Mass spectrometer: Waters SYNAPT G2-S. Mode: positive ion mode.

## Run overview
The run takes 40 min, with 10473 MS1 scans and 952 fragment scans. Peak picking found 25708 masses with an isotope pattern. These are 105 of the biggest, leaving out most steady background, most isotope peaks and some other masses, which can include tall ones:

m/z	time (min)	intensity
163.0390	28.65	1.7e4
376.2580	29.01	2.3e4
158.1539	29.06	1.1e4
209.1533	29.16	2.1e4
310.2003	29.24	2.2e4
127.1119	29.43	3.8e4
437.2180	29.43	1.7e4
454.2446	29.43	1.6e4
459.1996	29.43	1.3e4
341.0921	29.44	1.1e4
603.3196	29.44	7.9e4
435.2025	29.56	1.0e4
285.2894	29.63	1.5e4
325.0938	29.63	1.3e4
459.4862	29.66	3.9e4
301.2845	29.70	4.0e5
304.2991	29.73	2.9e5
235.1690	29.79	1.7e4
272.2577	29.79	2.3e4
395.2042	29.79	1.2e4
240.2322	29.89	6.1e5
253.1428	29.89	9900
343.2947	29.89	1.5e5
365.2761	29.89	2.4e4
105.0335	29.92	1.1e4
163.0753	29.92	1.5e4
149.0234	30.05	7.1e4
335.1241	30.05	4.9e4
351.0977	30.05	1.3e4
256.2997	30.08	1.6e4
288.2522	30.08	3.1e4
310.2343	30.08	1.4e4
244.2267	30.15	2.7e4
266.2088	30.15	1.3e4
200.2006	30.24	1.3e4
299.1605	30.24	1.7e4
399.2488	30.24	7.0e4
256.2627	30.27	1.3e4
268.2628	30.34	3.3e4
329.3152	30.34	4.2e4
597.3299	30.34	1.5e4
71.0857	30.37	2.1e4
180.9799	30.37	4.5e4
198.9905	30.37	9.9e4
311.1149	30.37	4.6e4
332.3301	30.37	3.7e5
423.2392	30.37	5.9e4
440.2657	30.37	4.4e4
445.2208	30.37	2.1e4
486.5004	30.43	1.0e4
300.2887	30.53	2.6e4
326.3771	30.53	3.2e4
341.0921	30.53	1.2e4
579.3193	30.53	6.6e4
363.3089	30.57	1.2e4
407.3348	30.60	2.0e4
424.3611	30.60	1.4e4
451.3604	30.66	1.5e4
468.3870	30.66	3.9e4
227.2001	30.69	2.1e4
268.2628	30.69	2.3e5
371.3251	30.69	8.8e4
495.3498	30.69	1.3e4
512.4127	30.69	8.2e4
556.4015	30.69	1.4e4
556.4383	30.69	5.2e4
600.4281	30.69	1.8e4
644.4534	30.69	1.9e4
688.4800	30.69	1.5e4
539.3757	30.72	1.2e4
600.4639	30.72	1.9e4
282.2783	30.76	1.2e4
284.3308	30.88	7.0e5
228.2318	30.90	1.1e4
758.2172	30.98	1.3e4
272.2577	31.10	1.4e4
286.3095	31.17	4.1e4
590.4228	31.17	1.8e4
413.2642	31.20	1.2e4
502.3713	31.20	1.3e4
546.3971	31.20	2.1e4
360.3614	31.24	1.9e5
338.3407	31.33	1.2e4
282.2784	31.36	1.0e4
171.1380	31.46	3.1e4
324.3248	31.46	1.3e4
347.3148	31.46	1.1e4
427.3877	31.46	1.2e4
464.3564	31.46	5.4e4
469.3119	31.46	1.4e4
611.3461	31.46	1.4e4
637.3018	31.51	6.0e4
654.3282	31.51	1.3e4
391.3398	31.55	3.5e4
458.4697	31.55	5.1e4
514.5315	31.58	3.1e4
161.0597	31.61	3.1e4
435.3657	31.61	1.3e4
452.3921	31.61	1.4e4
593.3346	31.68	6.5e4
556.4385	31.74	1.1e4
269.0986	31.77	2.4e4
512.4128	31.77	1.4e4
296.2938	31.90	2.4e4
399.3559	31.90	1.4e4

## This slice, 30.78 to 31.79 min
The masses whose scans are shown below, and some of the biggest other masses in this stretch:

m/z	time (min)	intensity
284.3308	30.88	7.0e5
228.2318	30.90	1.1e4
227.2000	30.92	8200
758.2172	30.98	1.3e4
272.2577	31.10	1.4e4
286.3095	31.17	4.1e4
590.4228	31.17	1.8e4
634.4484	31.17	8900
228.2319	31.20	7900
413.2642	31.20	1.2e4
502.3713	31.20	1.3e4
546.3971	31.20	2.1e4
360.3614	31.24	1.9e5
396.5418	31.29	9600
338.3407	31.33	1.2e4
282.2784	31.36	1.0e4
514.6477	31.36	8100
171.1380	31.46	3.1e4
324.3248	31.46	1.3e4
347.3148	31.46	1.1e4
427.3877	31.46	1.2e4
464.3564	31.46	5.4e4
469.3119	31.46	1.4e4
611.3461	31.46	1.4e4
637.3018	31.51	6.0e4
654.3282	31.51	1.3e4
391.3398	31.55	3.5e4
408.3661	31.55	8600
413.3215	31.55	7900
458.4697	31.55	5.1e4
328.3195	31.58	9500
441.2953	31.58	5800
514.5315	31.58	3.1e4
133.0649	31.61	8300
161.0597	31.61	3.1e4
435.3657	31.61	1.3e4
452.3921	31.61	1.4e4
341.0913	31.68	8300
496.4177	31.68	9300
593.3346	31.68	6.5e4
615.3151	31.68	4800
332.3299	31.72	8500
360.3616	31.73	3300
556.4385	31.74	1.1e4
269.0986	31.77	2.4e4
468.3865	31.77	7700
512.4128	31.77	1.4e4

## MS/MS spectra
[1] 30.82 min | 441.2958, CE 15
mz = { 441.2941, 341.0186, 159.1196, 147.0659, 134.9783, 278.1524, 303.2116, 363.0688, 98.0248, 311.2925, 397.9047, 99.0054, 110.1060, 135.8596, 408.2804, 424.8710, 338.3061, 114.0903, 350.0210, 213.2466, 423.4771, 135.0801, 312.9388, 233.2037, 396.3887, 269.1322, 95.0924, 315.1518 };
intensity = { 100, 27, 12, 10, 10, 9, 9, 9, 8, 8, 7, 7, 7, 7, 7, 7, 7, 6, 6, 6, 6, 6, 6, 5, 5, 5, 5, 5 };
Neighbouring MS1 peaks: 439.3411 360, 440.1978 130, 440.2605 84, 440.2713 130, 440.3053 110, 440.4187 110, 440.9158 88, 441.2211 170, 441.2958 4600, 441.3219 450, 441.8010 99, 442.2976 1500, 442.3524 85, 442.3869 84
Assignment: Low-mass fragments fit 98.0248 C4H4NO2+.

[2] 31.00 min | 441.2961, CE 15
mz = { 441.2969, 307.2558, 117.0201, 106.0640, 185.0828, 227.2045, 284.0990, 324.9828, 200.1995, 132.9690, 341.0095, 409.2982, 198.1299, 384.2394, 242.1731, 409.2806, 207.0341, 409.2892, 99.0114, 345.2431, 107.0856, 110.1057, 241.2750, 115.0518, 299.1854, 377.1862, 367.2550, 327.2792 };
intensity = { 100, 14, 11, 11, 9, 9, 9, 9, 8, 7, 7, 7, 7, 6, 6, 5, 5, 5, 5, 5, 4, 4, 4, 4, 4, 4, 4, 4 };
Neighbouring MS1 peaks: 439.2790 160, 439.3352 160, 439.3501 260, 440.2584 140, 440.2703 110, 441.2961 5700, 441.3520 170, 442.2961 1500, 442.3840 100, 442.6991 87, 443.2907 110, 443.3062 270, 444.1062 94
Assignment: Low-mass fragments fit 107.0856 C8H11+.

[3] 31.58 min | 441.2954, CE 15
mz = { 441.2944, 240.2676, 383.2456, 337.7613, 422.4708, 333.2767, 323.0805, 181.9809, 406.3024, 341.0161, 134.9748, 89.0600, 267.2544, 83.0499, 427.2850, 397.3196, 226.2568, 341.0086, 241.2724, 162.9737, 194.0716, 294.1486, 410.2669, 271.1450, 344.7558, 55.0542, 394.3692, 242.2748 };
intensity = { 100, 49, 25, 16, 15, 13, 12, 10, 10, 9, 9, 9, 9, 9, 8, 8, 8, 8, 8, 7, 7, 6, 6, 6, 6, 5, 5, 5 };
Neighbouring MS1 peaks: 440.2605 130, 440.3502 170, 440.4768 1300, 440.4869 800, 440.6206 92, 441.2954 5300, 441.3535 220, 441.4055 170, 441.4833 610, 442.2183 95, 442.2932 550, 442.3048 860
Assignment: Low-mass fragments fit 89.0600 C4H9O2+, 55.0542 C4H7+.

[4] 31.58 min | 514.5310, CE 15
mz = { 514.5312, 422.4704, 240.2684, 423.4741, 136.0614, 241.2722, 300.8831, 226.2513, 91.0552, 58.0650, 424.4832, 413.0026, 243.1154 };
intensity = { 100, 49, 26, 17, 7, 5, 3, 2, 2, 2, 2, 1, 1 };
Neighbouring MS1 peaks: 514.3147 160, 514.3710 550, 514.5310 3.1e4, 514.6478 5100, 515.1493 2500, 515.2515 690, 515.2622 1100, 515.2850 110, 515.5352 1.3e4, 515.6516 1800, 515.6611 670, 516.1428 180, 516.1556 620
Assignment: Tentatively benzyl-methyl-di(tetradecyl)azanium, CCCCCCCCCCCCCC[N+](C)(CCCCCCCCCCCCCC)Cc1ccccc1 or a related isomer (C36H68N, [M]+). Confidence 0.51. Likely class: Benzene and substituted derivatives.
Annotated peaks:
  514.5312: precursor
  422.4704: C29H60N+ loss of C7H8
  240.2684: C16H34N+
  226.2513: C15H32N+
Chance of each structure for C36H68N [M]+:
  0.37 benzyl-methyl-di(tetradecyl)azanium, CCCCCCCCCCCCCC[N+](C)(CCCCCCCCCCCCCC)Cc1ccccc1
  0.05 CCCCCCCCCCCCCCC[N+](C)(CCCCCCCCCCCCC)Cc1ccccc1 (in silico)
  0.58 something else

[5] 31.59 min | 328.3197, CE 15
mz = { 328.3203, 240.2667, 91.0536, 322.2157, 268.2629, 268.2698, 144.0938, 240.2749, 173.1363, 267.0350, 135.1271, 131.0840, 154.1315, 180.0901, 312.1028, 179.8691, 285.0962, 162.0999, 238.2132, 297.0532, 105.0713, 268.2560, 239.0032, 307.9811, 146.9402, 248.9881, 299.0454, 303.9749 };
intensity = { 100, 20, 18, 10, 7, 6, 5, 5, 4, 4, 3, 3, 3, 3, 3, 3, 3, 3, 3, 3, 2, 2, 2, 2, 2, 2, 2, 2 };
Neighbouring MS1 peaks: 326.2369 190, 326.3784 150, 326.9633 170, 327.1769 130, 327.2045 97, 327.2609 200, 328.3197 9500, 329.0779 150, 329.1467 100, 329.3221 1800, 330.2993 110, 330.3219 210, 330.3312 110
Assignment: Ion formula probably C20H42NO2+.

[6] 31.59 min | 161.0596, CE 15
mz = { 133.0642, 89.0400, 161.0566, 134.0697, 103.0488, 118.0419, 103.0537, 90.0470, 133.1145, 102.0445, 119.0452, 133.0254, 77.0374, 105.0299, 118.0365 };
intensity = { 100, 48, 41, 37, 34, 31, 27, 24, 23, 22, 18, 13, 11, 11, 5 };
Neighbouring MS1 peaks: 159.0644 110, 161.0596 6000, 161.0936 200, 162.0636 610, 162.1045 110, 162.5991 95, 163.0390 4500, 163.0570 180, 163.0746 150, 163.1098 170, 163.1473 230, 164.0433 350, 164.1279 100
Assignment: Ion formula probably C10H9O2+. Confidence 0.89.
Annotated peaks:
  133.0642: C9H9O+ loss of CO
  103.0537: C8H7+ loss of C2H2O2
  89.0400: C7H5+ loss of C3H4O2
  77.0374: C6H5+ loss of C4H4O2

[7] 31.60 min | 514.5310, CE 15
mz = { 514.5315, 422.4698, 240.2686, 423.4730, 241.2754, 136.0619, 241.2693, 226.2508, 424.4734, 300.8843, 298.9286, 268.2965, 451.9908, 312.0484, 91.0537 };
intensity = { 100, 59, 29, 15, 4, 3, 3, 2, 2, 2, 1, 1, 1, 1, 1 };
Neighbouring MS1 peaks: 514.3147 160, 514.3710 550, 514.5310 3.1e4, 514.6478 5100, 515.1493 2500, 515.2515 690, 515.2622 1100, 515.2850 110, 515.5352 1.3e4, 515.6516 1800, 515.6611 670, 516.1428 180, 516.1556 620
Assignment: Tentatively benzyl-methyl-di(tetradecyl)azanium, CCCCCCCCCCCCCC[N+](C)(CCCCCCCCCCCCCC)Cc1ccccc1 or a related isomer (C36H68N, [M]+). Confidence 0.51. Likely class: Benzene and substituted derivatives. This scan alone may not settle the call.
Annotated peaks:
  514.5315: precursor
  422.4698: C29H60N+ loss of C7H8
  240.2686: C16H34N+
Chance of each structure for C36H68N [M]+:
  0.33 benzyl-methyl-di(tetradecyl)azanium, CCCCCCCCCCCCCC[N+](C)(CCCCCCCCCCCCCC)Cc1ccccc1
  0.05 CCCCCCCCCCCCCCC[N+](C)(CCCCCCCCCCCCC)Cc1ccccc1 (in silico)
  0.62 something else

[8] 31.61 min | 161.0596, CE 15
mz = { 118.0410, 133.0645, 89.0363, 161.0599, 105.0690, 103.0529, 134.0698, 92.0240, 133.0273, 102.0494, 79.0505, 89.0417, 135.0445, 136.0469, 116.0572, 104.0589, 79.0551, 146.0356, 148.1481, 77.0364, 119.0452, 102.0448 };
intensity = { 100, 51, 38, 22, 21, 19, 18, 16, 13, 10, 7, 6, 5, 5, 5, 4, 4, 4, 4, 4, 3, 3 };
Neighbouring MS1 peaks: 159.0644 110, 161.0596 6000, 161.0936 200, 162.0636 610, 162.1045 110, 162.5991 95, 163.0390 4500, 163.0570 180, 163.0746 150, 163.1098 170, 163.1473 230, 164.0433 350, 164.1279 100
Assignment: Likely 4-Methoxycinnamic acid, COc1ccc(C=CC(=O)O)cc1 (C10H10O3, [M+H-H2O]+). Confidence 0.77.
Annotated peaks:
  161.0599: precursor
  135.0445: C8H7O2+ loss of C2H2
  133.0645: C9H9O+ loss of CO
  133.0273: C8H5O2+ loss of C2H4
  105.0690: C8H9+ loss of C2O2
  103.0529: C8H7+ loss of C2H2O2
  89.0363: C7H5+ loss of C3H4O2
  79.0551: C6H7+ loss of C4H2O2
Chance of each structure for C10H10O3 [M+H-H2O]+:
  0.77 4-Methoxycinnamic acid, COc1ccc(C=CC(=O)O)cc1
  0.03 3-Methoxycinnamic acid, COc1cccc(C=CC(=O)O)c1
  0.20 something else

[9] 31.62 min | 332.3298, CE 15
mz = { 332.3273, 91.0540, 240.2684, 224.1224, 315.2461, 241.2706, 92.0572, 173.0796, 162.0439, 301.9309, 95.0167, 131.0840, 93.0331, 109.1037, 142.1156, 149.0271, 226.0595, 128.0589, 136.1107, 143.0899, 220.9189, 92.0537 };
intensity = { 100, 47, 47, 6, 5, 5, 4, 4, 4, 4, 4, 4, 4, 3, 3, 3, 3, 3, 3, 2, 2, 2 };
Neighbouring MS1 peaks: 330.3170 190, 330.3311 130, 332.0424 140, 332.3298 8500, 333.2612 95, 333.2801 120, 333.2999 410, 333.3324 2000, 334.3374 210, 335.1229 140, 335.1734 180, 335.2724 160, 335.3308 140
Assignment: [M]+ of C23H42N: Benzyl-dimethyl-tetradecylammonium, CCCCCCCCCCCCCC[N+](C)(C)Cc1ccccc1, or an isomer much like it. Confidence 0.99. Likely class: Benzene and substituted derivatives.
Annotated peaks:
  332.3273: precursor
  240.2684: C16H34N+ loss of C7H8
  136.1107: C9H14N+
  131.0840: C10H11+
  91.0540: C7H7+
Chance of each structure:
  0.44 Benzyl-dimethyl-tetradecylammonium, CCCCCCCCCCCCCC[N+](C)(C)Cc1ccccc1 as [M]+
  0.07 N-benzylhexadecan-1-amine, CCCCCCCCCCCCCCCCNCc1ccccc1 as [M+H]+
  0.06 Piptamine(antibiotic), CCCCCCCCCCCCCCCN(C)Cc1ccccc1 as [M+H]+
  0.43 something else

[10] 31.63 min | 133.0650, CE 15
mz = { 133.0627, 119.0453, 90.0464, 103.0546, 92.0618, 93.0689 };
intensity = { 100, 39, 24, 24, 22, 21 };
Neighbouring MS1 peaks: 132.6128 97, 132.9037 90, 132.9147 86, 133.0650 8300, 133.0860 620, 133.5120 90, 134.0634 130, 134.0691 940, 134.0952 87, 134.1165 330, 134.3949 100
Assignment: Elutes with scan 8, which has this ion among its fragments, so it may be a piece broken off in the ion source. From this scan alone: Ion formula probably C9H9O+. Possibly formed in the source. Confidence 0.54.
Annotated peaks:
  133.0627: precursor
  103.0546: C8H7+ loss of CH2O

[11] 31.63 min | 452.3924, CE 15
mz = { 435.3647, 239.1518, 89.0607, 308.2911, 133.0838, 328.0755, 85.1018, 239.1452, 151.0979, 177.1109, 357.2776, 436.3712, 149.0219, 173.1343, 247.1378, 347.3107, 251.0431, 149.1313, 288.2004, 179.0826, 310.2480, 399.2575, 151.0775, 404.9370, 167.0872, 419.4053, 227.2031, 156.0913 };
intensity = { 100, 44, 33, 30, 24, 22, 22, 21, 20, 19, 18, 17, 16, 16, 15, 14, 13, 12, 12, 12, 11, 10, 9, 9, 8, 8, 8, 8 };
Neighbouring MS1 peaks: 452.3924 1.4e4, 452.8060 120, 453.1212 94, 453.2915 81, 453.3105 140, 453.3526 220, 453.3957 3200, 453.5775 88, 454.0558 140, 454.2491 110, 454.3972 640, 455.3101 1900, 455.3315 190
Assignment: Ion formula probably C24H54NO6+. Confidence 0.57.
Annotated peaks:
  435.3647: C24H51O6+ loss of NH3
  347.3107: C20H43O4+
  239.1452: C10H23O6+
  149.1313: C11H17+
  85.1018: C6H13+

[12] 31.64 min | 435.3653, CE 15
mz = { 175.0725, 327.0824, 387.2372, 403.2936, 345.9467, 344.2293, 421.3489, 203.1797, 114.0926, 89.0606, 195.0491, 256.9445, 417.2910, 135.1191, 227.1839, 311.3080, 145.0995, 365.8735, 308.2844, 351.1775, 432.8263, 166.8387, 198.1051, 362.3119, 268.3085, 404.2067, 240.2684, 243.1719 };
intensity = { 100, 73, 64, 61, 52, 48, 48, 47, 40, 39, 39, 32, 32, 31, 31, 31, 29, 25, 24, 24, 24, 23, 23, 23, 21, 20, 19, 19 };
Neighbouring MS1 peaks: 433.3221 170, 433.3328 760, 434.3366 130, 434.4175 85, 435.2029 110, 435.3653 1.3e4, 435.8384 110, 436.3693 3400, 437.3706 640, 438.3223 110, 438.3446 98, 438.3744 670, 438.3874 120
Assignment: Elutes with scan 11, which has this ion among its fragments, so it may be a piece formed before the scan. From this scan alone: Low-mass fragments fit 114.0926 C6H12NO+, 89.0606 C4H9O2+.

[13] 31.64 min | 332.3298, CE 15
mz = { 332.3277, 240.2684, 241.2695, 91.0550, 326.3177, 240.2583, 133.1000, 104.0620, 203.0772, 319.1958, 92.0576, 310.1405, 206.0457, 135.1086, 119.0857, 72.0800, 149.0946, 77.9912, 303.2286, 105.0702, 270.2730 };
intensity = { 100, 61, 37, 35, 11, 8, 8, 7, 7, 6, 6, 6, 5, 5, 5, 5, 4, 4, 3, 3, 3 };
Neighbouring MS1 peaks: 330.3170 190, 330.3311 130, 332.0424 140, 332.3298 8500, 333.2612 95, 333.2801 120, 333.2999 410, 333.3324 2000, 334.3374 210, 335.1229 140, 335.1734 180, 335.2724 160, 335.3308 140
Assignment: Tentatively Benzyl-dimethyl-tetradecylammonium, CCCCCCCCCCCCCC[N+](C)(C)Cc1ccccc1 or a related isomer (C23H42N, [M]+). Confidence 0.53. Likely class: Benzene and substituted derivatives. This scan alone may not settle the call.
Annotated peaks:
  332.3277: precursor
  240.2684: C16H34N+ loss of C7H8
  133.1000: C10H13+
  119.0857: C9H11+
  105.0702: C8H9+
  91.0550: C7H7+
  72.0800: C4H10N+

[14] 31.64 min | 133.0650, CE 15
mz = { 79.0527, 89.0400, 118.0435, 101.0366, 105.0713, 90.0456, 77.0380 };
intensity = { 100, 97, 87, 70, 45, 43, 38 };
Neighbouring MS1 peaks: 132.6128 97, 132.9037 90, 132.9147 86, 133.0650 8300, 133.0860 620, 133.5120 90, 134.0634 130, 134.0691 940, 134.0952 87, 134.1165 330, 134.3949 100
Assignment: Appears at about the same time as scan 8, which has this ion among its fragments, so it may be a piece broken off in the ion source. Without that clue: The ion is C9H9O+. Possibly formed in the source. Confidence 0.94.
Annotated peaks:
  105.0713: C8H9+ loss of CO
  101.0366: C8H5+ loss of CH4O
  89.0400: C7H5+ loss of C2H4O
  79.0527: C6H7+ loss of C3H2O
  77.0380: C6H5+ loss of C3H4O

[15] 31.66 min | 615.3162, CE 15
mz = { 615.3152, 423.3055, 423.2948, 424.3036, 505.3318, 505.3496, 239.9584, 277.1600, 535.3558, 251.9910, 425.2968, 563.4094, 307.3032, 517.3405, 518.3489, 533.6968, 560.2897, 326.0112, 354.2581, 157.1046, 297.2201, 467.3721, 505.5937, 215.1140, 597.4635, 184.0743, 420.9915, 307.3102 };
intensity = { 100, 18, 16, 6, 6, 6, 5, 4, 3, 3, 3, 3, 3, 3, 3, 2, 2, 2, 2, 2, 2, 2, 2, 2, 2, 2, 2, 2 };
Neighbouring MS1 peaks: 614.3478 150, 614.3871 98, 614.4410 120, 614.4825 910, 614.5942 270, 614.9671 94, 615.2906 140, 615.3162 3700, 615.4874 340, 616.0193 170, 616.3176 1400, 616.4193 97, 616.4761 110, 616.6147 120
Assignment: Precursor loses H3PO4 to 517.3405.

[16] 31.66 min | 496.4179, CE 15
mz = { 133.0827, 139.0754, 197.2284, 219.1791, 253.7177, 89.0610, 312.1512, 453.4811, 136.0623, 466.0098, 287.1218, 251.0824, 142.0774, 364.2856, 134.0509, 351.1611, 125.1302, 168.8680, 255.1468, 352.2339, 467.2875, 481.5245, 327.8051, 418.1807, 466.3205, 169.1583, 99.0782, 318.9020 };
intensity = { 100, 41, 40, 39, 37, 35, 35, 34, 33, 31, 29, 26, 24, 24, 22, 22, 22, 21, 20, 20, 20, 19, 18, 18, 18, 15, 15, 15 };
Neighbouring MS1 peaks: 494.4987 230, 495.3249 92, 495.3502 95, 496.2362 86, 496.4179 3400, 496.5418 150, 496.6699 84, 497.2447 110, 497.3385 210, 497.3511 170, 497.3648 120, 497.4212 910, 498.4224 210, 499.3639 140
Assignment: Low-mass fragments fit 125.1302 C9H17+, 89.0610 C4H9O2+.

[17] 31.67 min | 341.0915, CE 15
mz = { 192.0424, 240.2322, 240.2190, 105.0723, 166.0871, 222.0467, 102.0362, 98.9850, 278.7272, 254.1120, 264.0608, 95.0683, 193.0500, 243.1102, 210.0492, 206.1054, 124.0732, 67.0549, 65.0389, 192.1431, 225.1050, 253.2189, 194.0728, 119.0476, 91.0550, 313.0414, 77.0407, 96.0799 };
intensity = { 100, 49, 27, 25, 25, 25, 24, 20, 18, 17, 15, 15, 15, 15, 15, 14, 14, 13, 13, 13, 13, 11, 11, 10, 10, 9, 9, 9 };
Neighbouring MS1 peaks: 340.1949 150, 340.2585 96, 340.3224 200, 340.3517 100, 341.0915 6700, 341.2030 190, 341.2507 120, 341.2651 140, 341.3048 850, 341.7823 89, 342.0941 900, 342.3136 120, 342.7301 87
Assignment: Low-mass fragments fit 67.0549 C5H7+, 65.0389 C5H5+.

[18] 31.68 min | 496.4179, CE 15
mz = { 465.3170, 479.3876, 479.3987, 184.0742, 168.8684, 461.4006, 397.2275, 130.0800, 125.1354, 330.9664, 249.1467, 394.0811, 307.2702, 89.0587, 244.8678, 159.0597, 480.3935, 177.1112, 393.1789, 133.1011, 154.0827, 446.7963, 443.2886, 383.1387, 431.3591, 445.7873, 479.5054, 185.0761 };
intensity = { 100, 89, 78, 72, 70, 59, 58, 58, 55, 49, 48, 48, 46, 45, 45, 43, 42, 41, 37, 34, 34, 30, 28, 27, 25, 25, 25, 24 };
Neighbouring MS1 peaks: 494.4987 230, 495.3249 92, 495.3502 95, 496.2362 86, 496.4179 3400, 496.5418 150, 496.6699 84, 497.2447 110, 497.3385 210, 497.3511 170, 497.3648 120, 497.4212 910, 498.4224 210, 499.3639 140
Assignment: Precursor loses NH3 to 479.3876. Low-mass fragments fit 89.0587 C4H9O2+.

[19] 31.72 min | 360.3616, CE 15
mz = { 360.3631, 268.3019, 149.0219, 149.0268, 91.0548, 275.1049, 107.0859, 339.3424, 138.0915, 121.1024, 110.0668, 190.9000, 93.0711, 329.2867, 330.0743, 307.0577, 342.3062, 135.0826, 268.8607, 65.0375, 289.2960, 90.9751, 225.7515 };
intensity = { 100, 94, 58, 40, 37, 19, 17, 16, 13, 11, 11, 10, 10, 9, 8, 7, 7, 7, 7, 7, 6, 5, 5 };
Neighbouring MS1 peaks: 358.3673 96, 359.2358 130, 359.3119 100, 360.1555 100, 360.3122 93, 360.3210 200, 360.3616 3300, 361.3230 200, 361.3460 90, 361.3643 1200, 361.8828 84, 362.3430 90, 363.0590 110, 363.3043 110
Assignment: Tentatively Cetalkonium, CCCCCCCCCCCCCCCC[N+](C)(C)Cc1ccccc1 or a related isomer (C25H46N, [M]+). Confidence 0.54.
Annotated peaks:
  360.3631: precursor
  268.3019: C18H38N+ loss of C7H8
  121.1024: C9H13+
  107.0859: C8H11+
  93.0711: C7H9+
  91.0548: C7H7+
  65.0375: C5H5+

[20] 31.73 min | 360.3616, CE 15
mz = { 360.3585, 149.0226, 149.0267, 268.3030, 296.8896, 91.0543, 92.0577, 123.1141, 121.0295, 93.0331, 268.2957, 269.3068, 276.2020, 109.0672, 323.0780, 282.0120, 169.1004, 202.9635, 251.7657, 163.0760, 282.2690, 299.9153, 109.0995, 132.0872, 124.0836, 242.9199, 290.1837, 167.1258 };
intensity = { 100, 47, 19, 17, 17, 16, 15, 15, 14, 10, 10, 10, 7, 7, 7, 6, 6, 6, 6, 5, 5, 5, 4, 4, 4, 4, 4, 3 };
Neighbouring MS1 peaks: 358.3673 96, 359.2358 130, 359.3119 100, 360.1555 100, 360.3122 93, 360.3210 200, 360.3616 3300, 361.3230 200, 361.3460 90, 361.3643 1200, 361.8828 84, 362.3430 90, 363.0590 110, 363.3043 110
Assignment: Ion formula probably C25H46N+. The call may need more than this one scan.

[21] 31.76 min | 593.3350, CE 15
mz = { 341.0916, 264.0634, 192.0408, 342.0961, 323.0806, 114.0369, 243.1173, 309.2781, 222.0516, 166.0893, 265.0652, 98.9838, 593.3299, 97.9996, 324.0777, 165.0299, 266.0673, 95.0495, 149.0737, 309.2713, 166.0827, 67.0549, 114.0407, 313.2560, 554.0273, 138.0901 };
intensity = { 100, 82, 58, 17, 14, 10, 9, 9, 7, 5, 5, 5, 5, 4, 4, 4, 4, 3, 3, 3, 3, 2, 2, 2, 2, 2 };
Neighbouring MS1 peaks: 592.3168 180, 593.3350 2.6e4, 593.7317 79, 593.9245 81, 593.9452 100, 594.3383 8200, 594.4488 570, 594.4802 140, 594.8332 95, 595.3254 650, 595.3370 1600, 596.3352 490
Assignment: Formula candidates: C29H55O8P2+ 0.38.

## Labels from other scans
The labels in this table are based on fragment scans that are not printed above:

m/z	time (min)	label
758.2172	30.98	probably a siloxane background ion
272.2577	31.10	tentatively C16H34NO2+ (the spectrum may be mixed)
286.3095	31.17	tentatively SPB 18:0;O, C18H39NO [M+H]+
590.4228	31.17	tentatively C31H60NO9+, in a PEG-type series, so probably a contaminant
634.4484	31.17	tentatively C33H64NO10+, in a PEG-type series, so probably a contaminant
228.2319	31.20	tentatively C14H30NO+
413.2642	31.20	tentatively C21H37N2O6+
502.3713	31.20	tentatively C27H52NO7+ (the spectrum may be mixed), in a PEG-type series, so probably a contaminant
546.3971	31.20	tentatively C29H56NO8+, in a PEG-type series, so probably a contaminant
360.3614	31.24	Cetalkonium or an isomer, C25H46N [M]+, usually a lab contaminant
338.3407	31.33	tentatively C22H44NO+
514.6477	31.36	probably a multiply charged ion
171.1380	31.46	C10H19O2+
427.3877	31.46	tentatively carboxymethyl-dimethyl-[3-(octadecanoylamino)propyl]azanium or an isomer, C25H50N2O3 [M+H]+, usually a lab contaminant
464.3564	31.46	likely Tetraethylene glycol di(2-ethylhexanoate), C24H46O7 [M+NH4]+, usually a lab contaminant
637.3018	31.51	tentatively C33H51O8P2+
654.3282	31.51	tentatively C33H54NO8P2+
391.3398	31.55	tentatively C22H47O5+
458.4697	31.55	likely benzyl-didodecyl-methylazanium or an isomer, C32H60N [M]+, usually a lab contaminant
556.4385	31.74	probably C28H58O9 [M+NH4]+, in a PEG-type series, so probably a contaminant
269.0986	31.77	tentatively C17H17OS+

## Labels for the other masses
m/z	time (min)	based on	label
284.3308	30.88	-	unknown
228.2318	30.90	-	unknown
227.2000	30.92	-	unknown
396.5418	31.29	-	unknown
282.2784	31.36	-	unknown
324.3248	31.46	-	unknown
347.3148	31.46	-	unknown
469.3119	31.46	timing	probably [M+Na]+ of the molecule that gives 464.3564 (likely Tetraethylene glycol di(2-ethylhexanoate)), usually a lab contaminant
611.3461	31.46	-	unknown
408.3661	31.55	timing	probably [M+NH4]+ of the molecule that gives 391.3398 (tentatively C22H46O5)
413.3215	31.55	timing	probably [M+Na]+ of the molecule that gives 391.3398 (tentatively C22H46O5)
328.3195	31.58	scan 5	tentatively C20H42NO2+
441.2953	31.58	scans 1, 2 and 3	unknown
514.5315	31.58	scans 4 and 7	tentatively benzyl-methyl-di(tetradecyl)azanium or an isomer, C36H68N [M]+, usually a lab contaminant
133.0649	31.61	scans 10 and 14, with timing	C9H9O+, probably an in-source fragment of the molecule that gives 161.0597 (likely 4-Methoxycinnamic acid)
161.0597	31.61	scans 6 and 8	likely 4-Methoxycinnamic acid, C10H10O3 [M+H-H2O]+
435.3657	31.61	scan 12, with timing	probably an in-source fragment of the molecule that gives 452.3921 (tentatively C24H54NO6+), in a PEG-type series, so probably a contaminant
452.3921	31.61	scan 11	tentatively C24H54NO6+, in a PEG-type series, so probably a contaminant
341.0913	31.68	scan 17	unknown
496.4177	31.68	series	probably a PEG-type polymer or detergent, one of a series 44.026 Da apart in neutral mass
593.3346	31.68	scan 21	unknown
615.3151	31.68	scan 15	unknown
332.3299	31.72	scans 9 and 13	Benzyl-dimethyl-tetradecylammonium or an isomer, C23H42N [M]+, usually a lab contaminant
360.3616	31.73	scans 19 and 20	tentatively Cetalkonium or an isomer, C25H46N [M]+, usually a lab contaminant
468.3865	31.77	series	probably a PEG-type polymer or detergent, one of a series 44.026 Da apart in neutral mass
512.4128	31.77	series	probably a PEG-type polymer or detergent, one of a series 44.026 Da apart in neutral mass

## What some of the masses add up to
- At 31.46 min, 2 masses probably come from one molecule, likely Tetraethylene glycol di(2-ethylhexanoate) (C24H46O7), usually a lab contaminant: 464.3564 [M+NH4]+ and 469.3119 [M+Na]+.
- At 31.55 min, 3 masses probably come from one molecule, C22H46O5: 391.3398 [M+H]+, 413.3215 [M+Na]+ and 408.3661 [M+NH4]+.
- At 31.61 min, 2 masses probably come from one molecule, likely 4-Methoxycinnamic acid (C10H10O3): 161.0597 [M+H-H2O]+ and 133.0649 fragment.